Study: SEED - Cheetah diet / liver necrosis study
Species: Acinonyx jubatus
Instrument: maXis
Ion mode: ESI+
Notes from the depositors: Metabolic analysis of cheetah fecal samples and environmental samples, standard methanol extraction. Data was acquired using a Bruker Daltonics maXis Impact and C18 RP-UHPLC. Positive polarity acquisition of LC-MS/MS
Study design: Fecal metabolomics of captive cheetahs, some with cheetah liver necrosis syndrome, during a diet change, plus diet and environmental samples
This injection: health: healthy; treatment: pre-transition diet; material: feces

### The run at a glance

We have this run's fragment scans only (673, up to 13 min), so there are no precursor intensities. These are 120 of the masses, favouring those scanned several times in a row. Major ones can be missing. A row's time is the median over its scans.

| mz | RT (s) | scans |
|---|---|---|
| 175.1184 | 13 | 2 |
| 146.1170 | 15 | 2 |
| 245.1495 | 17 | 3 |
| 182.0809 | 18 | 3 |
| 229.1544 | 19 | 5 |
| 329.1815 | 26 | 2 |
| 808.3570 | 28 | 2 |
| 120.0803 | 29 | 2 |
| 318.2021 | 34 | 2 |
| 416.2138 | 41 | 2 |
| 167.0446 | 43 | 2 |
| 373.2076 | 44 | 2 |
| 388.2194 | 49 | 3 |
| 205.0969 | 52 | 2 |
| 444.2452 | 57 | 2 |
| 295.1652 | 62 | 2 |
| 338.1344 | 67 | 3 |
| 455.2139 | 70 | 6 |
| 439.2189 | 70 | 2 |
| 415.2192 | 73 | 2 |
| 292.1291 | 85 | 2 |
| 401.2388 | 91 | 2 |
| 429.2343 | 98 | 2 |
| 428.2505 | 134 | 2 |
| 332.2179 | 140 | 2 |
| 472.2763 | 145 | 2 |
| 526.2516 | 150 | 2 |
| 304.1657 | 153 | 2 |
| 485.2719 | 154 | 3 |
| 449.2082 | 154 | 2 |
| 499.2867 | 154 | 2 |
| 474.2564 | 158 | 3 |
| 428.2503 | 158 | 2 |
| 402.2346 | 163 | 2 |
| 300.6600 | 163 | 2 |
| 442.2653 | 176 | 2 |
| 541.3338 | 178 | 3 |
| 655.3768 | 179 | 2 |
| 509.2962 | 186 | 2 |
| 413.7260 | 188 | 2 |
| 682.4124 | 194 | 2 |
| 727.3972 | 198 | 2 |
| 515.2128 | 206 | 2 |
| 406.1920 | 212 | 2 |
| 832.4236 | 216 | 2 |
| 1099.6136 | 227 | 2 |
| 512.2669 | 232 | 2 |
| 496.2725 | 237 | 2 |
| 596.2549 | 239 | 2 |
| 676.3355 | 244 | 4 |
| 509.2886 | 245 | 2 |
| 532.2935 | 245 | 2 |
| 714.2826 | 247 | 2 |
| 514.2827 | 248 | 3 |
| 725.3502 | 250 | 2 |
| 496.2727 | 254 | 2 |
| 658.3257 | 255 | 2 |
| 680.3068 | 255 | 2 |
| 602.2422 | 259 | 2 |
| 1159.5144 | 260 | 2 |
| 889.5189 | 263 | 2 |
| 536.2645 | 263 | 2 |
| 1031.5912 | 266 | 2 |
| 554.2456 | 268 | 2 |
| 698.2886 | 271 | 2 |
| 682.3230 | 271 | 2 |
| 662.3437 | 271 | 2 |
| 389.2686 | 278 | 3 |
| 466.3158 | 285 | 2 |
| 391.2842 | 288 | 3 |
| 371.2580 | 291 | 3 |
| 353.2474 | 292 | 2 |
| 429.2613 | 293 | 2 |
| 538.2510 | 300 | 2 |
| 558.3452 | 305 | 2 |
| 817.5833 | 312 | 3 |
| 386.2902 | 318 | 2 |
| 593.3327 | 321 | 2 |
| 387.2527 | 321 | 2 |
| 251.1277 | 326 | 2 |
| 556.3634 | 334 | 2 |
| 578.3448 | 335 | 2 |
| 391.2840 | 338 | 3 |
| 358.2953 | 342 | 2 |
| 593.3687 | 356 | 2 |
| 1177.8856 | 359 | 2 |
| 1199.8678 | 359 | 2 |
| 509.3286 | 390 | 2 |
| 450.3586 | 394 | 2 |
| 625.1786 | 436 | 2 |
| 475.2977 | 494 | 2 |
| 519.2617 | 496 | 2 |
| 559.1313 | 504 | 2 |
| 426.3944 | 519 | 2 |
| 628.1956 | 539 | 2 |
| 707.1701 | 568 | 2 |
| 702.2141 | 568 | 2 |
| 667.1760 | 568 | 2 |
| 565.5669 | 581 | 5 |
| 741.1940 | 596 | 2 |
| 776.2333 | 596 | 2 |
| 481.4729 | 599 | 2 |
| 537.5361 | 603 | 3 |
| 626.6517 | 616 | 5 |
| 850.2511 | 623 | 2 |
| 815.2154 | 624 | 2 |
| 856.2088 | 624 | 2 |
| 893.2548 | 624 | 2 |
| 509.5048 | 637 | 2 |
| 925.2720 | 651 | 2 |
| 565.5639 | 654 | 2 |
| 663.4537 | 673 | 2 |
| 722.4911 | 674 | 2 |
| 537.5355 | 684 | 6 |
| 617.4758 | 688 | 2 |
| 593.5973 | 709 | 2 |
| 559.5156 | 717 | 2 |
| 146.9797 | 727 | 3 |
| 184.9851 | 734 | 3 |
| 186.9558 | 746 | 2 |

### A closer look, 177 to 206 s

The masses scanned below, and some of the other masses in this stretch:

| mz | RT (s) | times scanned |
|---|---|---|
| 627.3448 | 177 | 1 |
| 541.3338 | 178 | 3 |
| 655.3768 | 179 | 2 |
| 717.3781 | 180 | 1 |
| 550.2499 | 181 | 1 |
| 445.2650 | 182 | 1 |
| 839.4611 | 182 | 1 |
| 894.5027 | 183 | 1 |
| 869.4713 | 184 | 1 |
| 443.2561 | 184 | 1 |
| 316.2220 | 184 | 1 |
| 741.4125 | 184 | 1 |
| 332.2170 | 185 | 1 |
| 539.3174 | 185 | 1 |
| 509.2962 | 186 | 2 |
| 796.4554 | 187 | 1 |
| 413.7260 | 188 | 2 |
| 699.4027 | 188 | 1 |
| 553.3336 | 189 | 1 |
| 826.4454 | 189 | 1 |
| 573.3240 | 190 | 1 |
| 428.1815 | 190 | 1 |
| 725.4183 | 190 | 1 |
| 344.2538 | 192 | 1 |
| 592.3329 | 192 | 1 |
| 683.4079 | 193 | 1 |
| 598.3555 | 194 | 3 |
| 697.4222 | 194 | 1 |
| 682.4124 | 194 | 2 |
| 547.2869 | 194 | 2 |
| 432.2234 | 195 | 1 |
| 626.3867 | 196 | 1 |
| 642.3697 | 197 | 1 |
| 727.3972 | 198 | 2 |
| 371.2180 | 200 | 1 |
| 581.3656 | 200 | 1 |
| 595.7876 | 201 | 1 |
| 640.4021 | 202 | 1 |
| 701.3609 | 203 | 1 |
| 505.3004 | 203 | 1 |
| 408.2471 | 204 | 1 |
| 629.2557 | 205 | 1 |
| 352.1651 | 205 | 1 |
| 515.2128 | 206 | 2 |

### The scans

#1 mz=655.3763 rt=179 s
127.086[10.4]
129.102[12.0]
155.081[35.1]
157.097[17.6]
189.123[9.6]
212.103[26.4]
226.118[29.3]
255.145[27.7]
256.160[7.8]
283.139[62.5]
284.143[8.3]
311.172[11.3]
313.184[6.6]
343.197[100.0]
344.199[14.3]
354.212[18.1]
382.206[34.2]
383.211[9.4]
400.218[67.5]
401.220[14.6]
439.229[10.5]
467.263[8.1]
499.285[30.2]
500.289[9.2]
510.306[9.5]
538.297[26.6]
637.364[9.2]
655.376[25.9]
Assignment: Best ion formula, uncertain: C29H51N8O9+. (p = 0.66).
Fragment ions:
  m/z 655.376 C29H51N8O9+ (precursor)
  m/z 637.364 C29H49N8O8+
  m/z 499.285 C22H39N6O7+
  m/z 439.229 C19H31N6O6+
  m/z 400.218 C17H30N5O6+
  m/z 256.160 C7H22N5O5+
  m/z 255.145 C11H19N4O3+
  m/z 226.118 C10H16N3O3+
  m/z 212.103 C9H14N3O3+
  m/z 189.123 C8H17N2O3+
  m/z 157.097 C7H13N2O2+
  m/z 155.081 C7H11N2O2+
  m/z 129.102 C6H13N2O+
  m/z 127.086 C6H11N2O+

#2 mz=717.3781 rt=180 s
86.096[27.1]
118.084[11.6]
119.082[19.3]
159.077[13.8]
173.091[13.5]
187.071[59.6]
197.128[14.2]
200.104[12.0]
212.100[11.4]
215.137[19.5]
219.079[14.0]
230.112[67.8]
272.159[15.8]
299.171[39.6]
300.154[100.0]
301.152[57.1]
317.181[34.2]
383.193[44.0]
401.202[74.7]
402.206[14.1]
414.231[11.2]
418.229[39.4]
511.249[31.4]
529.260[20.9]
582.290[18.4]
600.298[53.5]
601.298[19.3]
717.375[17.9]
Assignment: Ion C30H53N8O12+, likely [M+H]+ of C30H52N8O12; structure open. (p = 0.88).
Fragment ions:
  m/z 717.375 C30H53N8O12+ (precursor)
  m/z 300.154 C13H22N3O5+
  m/z 272.159 C12H22N3O4+
  m/z 230.112 C7H14N6O3+•
  m/z 219.079 C16H11O+
  m/z 197.128 C10H17N2O2+
  m/z 187.071 C7H11N2O4+
  m/z 173.091 C7H13N2O3+
  m/z 159.077 C6H11N2O3+
  m/z 119.082 C4H11N2O2+
  m/z 86.096 C5H12N+

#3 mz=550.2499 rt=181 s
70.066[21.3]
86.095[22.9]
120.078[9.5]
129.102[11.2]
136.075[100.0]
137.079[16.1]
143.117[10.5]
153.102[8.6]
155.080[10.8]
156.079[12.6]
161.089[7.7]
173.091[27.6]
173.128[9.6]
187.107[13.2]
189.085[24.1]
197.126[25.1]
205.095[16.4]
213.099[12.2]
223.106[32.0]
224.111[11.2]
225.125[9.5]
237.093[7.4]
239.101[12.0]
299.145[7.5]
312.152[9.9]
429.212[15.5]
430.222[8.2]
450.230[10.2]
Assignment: Ion C25H36N5O9+, likely [M+H]+ of C25H35N5O9; structure open. A better scan would help confirm this. (p = 0.90).
Fragment ions:
  m/z 299.145 C10H23N2O8+
  m/z 239.101 C9H13N5O3+•
  m/z 223.106 C11H15N2O3+
  m/z 197.126 C8H15N5O+•
  m/z 187.107 C8H15N2O3+
  m/z 173.128 C8H17N2O2+
  m/z 173.091 C7H13N2O3+
  m/z 156.079 C11H10N+
  m/z 155.080 C5H9N5O+•
  m/z 153.102 C8H13N2O+
  m/z 143.117 C7H15N2O+
  m/z 136.075 C8H10NO+
  m/z 129.102 C6H13N2O+
  m/z 86.095 C5H12N+
Candidates for C25H35N5O9 [M+H]+, with the chance of each:
  0.10 CC(C)CC(NC(=O)C1CCC(=O)N1)C(=O)NC(CO)C(=O)NC(Cc1ccc(O)cc1)C(=O)NCC(=O)O (in silico)
  0.03 CCC(C)C(NC(=O)C1CCC(=O)N1)C(=O)NC(CO)C(=O)NC(Cc1ccc(O)cc1)C(=O)NCC(=O)O (in silico)
  0.87 not listed

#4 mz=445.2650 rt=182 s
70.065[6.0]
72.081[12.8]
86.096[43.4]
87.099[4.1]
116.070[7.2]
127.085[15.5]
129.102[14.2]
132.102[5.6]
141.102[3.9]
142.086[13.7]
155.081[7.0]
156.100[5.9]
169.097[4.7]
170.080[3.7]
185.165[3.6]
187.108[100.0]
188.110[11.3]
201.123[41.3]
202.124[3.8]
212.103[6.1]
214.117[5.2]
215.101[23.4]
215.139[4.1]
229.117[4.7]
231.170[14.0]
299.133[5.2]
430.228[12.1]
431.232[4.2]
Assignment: Ion C20H37N4O7+, likely [M+H]+ of C20H36N4O7; structure open. (p = 0.94).
Fragment ions:
  m/z 231.170 C11H23N2O3+
  m/z 229.117 C10H17N2O4+
  m/z 215.139 C10H19N2O3+
  m/z 215.101 C9H15N2O4+
  m/z 214.117 C9H16N3O3+
  m/z 212.103 C9H14N3O3+
  m/z 201.123 C9H17N2O3+
  m/z 187.108 C8H15N2O3+
  m/z 169.097 C8H13N2O2+
  m/z 155.081 C7H11N2O2+
  m/z 142.086 C7H12NO2+
  m/z 132.102 C6H14NO2+
  m/z 129.102 C6H13N2O+
  m/z 116.070 C5H10NO2+
  m/z 86.096 C5H12N+
  m/z 72.081 C4H10N+
  m/z 70.065 C4H8N+
Candidates for C20H36N4O7 [M+H]+, with the chance of each:
  0.16 CC(C)CC(NC(=O)C(NC(=O)C(N)CC(=O)O)C(C)C)C(=O)NC(C(=O)O)C(C)C (in silico)
  0.05 CCC(C)C(NC(=O)C(NC(=O)C(N)CC(=O)O)C(C)C)C(=O)NC(C(=O)O)C(C)C (in silico)
  0.79 not listed

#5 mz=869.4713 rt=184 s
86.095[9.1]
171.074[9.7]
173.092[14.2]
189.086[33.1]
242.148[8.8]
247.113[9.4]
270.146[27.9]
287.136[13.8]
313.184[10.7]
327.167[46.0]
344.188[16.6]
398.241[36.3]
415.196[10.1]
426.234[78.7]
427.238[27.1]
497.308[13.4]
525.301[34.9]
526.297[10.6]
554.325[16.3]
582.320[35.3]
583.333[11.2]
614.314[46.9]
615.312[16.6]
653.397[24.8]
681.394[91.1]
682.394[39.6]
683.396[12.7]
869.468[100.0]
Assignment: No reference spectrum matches. No confident formula. Fragments with one fitting formula: 173.092 C7H13N2O3+, 86.095 C5H12N+.

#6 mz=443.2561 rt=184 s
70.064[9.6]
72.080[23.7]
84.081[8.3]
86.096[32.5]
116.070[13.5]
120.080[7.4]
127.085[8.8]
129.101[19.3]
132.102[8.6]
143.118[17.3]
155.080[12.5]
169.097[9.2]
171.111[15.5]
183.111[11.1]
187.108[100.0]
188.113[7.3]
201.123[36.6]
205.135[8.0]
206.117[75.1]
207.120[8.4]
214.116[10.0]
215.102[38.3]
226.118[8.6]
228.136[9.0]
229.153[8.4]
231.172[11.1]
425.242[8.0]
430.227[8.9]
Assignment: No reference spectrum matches. No confident formula. Fragments with one fitting formula: 143.118 C7H15N2O+, 132.102 C6H14NO2+, 120.080 C8H10N+, 116.070 C5H10NO2+, 86.096 C5H12N+, 84.081 C5H10N+, 72.080 C4H10N+, 70.064 C4H8N+. Often a marker: 86.096 (leucine or isoleucine immonium); isomers are possible.

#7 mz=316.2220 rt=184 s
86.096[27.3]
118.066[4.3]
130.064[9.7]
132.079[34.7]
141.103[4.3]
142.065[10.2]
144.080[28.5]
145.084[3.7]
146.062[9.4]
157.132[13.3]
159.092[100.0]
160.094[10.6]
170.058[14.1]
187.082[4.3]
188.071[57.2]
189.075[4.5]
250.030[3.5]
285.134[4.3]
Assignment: Best ion formula, uncertain: C15H30N3O4+. A better scan would help confirm this. (p = 0.74).
Fragment ions:
  m/z 170.058 C8H10O4+•
  m/z 159.092 C10H11N2+
  m/z 144.080 C10H10N+
  m/z 142.065 C10H8N+
  m/z 130.064 C9H8N+
  m/z 86.096 C5H12N+

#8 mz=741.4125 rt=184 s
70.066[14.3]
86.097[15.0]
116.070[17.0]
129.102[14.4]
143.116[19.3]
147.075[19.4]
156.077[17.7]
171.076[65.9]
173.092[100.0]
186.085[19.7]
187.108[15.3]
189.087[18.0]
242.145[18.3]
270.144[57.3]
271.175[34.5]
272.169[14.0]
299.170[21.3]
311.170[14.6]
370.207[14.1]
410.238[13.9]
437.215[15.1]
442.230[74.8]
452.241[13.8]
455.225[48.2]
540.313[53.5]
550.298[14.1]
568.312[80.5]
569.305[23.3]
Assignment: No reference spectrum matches. No confident formula. Fragments with one fitting formula: 173.092 C7H13N2O3+, 171.076 C7H11N2O3+, 129.102 C6H13N2O+, 116.070 C5H10NO2+, 70.066 C4H8N+.

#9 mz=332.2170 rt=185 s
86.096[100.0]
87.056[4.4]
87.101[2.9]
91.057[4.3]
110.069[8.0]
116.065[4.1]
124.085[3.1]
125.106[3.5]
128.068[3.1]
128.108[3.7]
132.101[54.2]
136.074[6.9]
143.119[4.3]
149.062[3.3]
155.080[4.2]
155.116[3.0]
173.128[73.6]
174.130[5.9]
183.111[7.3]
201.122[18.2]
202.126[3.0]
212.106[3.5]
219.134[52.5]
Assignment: Ion C15H30N3O5+, likely [M+H]+ of C15H29N3O5; structure open. (p = 0.97).
Fragment ions:
  m/z 219.134 C9H19N2O4+
  m/z 201.122 C9H17N2O3+
  m/z 173.128 C8H17N2O2+
  m/z 155.080 C7H11N2O2+
  m/z 132.101 C6H14NO2+
  m/z 87.056 C3H7N2O+
  m/z 86.096 C5H12N+
Candidates for C15H29N3O5 [M+H]+, with the chance of each:
  0.11 Ile-Ser-Ile, CCC(C)C(N)C(=O)NC(CO)C(=O)NC(C(=O)O)C(C)CC
  0.06 Leu-Ser-Leu, CC(C)CC(N)C(=O)NC(CO)C(=O)NC(CC(C)C)C(=O)O
  0.04 Ile-Ser-Leu, CCC(C)C(N)C(=O)NC(CO)C(=O)NC(CC(C)C)C(=O)O
  0.04 Leu-Ser-Ile, CCC(C)C(NC(=O)C(CO)NC(=O)C(N)CC(C)C)C(=O)O
  0.75 not listed

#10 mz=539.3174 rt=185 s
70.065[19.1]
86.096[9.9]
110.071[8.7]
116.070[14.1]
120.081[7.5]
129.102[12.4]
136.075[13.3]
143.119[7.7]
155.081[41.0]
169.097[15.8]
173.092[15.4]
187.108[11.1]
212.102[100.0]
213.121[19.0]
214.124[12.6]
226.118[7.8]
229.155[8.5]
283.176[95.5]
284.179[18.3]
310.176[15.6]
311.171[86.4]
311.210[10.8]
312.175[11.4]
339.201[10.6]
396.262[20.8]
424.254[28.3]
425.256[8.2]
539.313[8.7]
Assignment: Best ion formula, uncertain: C25H43N6O7+. (p = 0.69).
Fragment ions:
  m/z 539.313 C25H43N6O7+ (precursor)
  m/z 424.254 C20H34N5O5+
  m/z 339.201 C16H27N4O4+
  m/z 311.171 C14H23N4O4+
  m/z 226.118 C10H16N3O3+
  m/z 213.121 C8H15N5O2+•
  m/z 212.102 C9H14N3O3+
  m/z 187.108 C8H15N2O3+
  m/z 173.092 C7H13N2O3+
  m/z 169.097 C8H13N2O2+
  m/z 155.081 C7H11N2O2+
  m/z 136.075 C8H10NO+
  m/z 129.102 C6H13N2O+
  m/z 120.081 C8H10N+
  m/z 116.070 C5H10NO2+
  m/z 110.071 C5H8N3+
  m/z 86.096 C5H12N+
  m/z 70.065 C4H8N+

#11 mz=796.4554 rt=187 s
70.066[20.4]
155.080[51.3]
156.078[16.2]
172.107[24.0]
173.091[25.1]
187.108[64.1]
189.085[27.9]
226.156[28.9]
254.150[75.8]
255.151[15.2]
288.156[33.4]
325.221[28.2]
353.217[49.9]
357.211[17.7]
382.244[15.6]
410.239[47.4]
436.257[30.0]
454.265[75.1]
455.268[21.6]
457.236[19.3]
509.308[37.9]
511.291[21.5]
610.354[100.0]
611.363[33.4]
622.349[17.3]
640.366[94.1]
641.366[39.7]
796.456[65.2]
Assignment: Best ion formula, uncertain: C36H62N9O11+. (p = 0.65).
Fragment ions:
  m/z 796.456 C36H62N9O11+ (precursor)
  m/z 641.366 C33H49N6O7+
  m/z 611.363 C30H51N4O9+
  m/z 254.150 C12H20N3O3+
  m/z 187.108 C8H15N2O3+
  m/z 173.091 C7H13N2O3+
  m/z 172.107 C7H14N3O2+
  m/z 155.080 C7H11N2O2+
  m/z 70.066 C4H8N+

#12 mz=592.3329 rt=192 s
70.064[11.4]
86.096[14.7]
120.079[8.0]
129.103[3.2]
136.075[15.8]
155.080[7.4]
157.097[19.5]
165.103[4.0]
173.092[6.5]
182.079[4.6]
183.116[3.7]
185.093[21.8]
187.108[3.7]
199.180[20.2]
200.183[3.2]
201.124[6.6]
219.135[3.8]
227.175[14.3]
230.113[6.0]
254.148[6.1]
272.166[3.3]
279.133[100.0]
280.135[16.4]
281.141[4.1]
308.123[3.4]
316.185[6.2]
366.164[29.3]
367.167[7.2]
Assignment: Ion C29H46N5O8+, likely [M+H]+ of C29H45N5O8; structure open. (p = 0.98).
Fragment ions:
  m/z 366.164 C17H24N3O6+
  m/z 316.185 C14H26N3O5+
  m/z 279.133 C14H19N2O4+
  m/z 254.148 C12H20N3O3+
  m/z 230.113 C9H16N3O4+
  m/z 227.175 C12H23N2O2+
  m/z 199.180 C11H23N2O+
  m/z 173.092 C7H13N2O3+
  m/z 157.097 C7H13N2O2+
  m/z 155.080 C7H11N2O2+
  m/z 136.075 C8H10NO+
  m/z 86.096 C5H12N+
  m/z 70.064 C4H8N+
Candidates for C29H45N5O8 [M+H]+, with the chance of each:
  0.05 CCC(C)C(N)C(=O)NC(C(=O)NC(CO)C(=O)N1CCCC1C(=O)NC(Cc1ccc(O)cc1)C(=O)O)C(C)CC (in silico)
  0.04 CC(C)CC(N)C(=O)NC(CC(C)C)C(=O)NC(CO)C(=O)N1CCCC1C(=O)NC(Cc1ccc(O)cc1)C(=O)O (in silico)
  0.03 CCC(C)C(NC(=O)C(N)CC(C)C)C(=O)NC(CO)C(=O)N1CCCC1C(=O)NC(Cc1ccc(O)cc1)C(=O)O (in silico)
  0.88 not listed

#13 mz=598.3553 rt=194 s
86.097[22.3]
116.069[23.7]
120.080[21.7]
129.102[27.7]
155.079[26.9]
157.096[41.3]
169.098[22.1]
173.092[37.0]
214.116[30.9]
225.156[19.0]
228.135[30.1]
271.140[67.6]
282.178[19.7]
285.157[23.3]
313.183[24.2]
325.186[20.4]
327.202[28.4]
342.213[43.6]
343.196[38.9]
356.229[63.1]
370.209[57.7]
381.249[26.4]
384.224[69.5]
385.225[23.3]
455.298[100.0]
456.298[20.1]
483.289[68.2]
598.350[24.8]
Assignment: Ion C27H48N7O8+, likely [M+H]+ of C27H47N7O8; structure open. (p = 0.79).
Fragment ions:
  m/z 598.350 C27H48N7O8+ (precursor)
  m/z 483.289 C22H39N6O6+
  m/z 384.224 C17H30N5O5+
  m/z 343.196 C15H27N4O5+
  m/z 313.183 C9H25N6O6+
  m/z 225.156 C7H21N4O4+
  m/z 214.116 C7H14N6O2+•
  m/z 173.092 C7H13N2O3+
  m/z 155.079 C5H9N5O+•
  m/z 129.102 C6H13N2O+
  m/z 120.080 C8H10N+
  m/z 86.097 C5H12N+

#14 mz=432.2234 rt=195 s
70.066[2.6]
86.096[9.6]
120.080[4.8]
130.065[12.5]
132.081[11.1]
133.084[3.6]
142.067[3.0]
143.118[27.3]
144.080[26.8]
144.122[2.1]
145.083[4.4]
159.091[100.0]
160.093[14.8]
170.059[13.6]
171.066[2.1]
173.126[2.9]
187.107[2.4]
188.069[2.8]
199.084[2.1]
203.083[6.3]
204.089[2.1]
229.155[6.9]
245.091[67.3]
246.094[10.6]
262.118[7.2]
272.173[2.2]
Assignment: Ion C21H30N5O5+, likely [M+H]+ of C21H29N5O5; structure open. (p = 0.97). Likely class: Polypeptides.
Fragment ions:
  m/z 262.118 C13H16N3O3+
  m/z 245.091 C13H13N2O3+
  m/z 229.155 C11H21N2O3+
  m/z 170.059 C11H8NO+
  m/z 159.091 C10H11N2+
  m/z 144.080 C10H10N+
  m/z 143.118 C7H15N2O+
  m/z 132.081 C9H10N+
  m/z 130.065 C9H8N+
  m/z 120.080 C8H10N+
  m/z 86.096 C5H12N+

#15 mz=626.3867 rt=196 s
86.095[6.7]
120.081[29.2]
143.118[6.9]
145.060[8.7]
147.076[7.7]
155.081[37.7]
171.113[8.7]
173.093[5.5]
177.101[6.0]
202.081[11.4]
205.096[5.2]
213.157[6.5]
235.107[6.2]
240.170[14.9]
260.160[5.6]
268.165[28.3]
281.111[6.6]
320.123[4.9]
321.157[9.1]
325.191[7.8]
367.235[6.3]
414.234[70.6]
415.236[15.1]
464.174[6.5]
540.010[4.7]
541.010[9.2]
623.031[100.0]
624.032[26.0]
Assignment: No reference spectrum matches. No confident formula. Fragments with one fitting formula: 147.076 C5H11N2O3+, 145.060 C5H9N2O3+, 143.118 C7H15N2O+, 120.081 C8H10N+. Often a marker: 120.081 (phenylalanine immonium); isomers are possible.

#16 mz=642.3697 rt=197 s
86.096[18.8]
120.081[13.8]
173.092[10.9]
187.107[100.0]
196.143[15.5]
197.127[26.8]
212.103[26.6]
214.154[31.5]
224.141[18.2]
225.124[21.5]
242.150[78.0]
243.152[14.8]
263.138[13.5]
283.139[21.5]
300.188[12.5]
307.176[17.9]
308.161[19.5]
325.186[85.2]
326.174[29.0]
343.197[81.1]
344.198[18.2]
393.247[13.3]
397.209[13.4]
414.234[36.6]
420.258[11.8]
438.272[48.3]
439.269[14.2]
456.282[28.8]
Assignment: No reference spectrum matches. No confident formula. Fragments with one fitting formula: 120.081 C8H10N+, 86.096 C5H12N+. Often a marker: 86.096 (leucine or isoleucine immonium); isomers are possible.

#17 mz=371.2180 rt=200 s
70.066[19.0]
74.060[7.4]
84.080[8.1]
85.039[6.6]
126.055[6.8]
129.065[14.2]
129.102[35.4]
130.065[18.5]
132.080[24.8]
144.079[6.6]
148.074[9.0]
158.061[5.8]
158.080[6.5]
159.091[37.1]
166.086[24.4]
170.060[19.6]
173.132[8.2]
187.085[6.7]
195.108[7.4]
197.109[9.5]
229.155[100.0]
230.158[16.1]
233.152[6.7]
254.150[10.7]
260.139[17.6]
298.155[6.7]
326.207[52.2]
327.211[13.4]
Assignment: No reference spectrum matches. Tentative formulas, best first: C18H31N2O6+, score 0.26. Fragments with one fitting formula: 173.132 C13H17+, 159.091 C10H11N2+, 132.080 C9H10N+, 130.065 C9H8N+, 129.102 C6H13N2O+, 129.065 C5H9N2O2+, 126.055 C6H8NO2+, 85.039 C3H5N2O+, 74.060 C3H8NO+, 70.066 C4H8N+. Often a marker: 159.091 (tryptophan immonium), 130.065 (indole methylene), 70.066 (proline immonium); isomers are possible.

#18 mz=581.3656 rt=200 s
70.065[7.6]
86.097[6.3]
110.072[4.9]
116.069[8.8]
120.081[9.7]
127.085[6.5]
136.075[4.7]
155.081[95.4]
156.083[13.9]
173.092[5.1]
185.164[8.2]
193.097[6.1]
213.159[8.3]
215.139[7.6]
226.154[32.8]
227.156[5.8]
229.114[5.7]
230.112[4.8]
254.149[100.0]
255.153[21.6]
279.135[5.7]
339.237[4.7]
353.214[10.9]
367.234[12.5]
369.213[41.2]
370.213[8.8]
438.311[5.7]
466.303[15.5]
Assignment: Ion C28H49N6O7+, likely [M+H]+ of C28H48N6O7; structure open. (p = 0.96). Likely class: Polypeptides.
Fragment ions:
  m/z 438.311 C27H40N3O2+
  m/z 369.213 C17H29N4O5+
  m/z 279.135 C15H15N6+
  m/z 254.149 C12H20N3O3+
  m/z 230.112 C9H16N3O4+
  m/z 229.114 C5H17N4O6+
  m/z 226.154 C11H20N3O2+
  m/z 215.139 C10H19N2O3+
  m/z 213.159 C11H21N2O2+
  m/z 193.097 C10H13N2O2+
  m/z 185.164 C10H21N2O+
  m/z 173.092 C7H13N2O3+
  m/z 155.081 C7H11N2O2+
  m/z 136.075 C8H10NO+
  m/z 127.085 C6H11N2O+
  m/z 120.081 C8H10N+
  m/z 70.065 C4H8N+

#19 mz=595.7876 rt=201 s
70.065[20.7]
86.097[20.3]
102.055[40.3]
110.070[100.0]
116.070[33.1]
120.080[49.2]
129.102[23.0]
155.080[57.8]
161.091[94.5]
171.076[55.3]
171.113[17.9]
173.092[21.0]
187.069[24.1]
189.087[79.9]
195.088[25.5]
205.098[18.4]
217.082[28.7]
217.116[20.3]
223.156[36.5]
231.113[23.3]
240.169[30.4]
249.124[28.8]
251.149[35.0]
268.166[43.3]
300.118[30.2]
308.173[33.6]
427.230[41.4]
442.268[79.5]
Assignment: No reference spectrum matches. No confident formula. Fragments with one fitting formula: 173.092 C7H13N2O3+, 171.076 C7H11N2O3+, 161.091 C6H13N2O3+, 129.102 C6H13N2O+, 120.080 C8H10N+, 116.070 C5H10NO2+, 110.070 C5H8N3+, 102.055 C4H8NO2+, 86.097 C5H12N+, 70.065 C4H8N+. Often a marker: 120.080 (phenylalanine immonium), 110.070 (histidine immonium), 86.097 (leucine or isoleucine immonium); isomers are possible.

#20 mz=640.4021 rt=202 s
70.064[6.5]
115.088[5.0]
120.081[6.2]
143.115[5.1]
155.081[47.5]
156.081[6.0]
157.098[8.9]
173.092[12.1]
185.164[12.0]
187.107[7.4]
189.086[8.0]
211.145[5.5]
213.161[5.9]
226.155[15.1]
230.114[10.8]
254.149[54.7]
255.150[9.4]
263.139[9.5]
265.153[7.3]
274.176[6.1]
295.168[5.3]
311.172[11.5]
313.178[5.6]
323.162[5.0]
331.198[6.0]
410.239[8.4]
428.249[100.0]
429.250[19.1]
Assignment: Ion C30H54N7O8+, likely [M+H]+ of C30H53N7O8; structure open. (p = 0.88). Likely class: Polypeptides.
Fragment ions:
  m/z 428.249 C19H34N5O6+
  m/z 410.239 C19H32N5O5+
  m/z 313.178 C20H25O3+
  m/z 295.168 C20H23O2+
  m/z 263.139 C14H19N2O3+
  m/z 254.149 C12H20N3O3+
  m/z 230.114 C10H12N7+
  m/z 226.155 C11H20N3O2+
  m/z 189.086 C7H13N2O4+
  m/z 187.107 C8H15N2O3+
  m/z 185.164 C10H21N2O+
  m/z 173.092 C7H13N2O3+
  m/z 155.081 C7H11N2O2+
  m/z 120.081 C8H10N+
  m/z 70.064 C4H8N+

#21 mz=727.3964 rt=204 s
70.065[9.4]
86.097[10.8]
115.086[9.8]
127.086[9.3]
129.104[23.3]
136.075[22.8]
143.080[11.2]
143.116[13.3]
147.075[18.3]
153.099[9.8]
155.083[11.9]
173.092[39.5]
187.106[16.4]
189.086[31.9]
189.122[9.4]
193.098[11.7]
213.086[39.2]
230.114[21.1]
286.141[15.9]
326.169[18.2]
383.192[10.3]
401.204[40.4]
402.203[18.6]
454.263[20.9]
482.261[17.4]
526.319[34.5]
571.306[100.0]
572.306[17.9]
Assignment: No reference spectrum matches. No confident formula. Fragments with one fitting formula: 173.092 C7H13N2O3+, 115.086 C5H11N2O+, 70.065 C4H8N+.

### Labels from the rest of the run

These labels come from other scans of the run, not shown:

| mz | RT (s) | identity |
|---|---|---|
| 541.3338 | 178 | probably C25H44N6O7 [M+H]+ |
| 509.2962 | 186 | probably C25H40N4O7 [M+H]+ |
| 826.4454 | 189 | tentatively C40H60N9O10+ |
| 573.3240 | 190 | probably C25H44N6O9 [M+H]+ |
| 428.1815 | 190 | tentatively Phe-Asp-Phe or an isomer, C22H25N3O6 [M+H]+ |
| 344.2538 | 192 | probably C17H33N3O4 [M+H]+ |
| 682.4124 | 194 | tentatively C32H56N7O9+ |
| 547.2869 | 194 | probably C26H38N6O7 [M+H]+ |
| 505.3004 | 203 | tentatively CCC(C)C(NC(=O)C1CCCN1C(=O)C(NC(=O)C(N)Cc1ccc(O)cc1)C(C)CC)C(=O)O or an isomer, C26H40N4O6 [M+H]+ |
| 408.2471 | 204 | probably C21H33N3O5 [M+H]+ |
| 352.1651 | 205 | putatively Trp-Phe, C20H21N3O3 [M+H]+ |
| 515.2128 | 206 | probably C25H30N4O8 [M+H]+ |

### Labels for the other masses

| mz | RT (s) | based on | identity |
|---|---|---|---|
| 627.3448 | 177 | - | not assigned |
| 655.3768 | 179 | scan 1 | tentatively C29H51N8O9+ |
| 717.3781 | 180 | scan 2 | probably C30H52N8O12 [M+H]+ |
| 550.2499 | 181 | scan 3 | probably C25H35N5O9 [M+H]+ |
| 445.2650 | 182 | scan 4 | probably C20H36N4O7 [M+H]+ |
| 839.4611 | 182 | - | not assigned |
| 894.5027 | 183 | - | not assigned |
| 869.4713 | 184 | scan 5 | not assigned |
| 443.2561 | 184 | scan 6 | not assigned |
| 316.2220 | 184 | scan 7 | tentatively C15H30N3O4+ |
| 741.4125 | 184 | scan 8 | not assigned |
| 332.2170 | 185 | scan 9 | probably C15H29N3O5 [M+H]+ |
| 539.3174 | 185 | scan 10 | tentatively C25H43N6O7+ |
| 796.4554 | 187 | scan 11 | tentatively C36H62N9O11+ |
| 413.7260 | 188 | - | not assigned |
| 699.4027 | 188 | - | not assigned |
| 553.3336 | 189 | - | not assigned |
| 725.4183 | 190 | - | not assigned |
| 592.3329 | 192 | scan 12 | probably C29H45N5O8 [M+H]+ |
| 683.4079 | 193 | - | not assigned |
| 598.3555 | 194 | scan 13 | probably C27H47N7O8 [M+H]+ |
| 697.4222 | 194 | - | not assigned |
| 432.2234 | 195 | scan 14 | probably C21H29N5O5 [M+H]+ |
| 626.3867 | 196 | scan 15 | not assigned |
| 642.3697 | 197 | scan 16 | not assigned |
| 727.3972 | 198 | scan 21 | not assigned |
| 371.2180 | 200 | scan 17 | not assigned |
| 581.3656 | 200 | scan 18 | probably C28H48N6O7 [M+H]+ |
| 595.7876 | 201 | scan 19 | not assigned |
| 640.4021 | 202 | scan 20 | probably C30H53N7O8 [M+H]+ |
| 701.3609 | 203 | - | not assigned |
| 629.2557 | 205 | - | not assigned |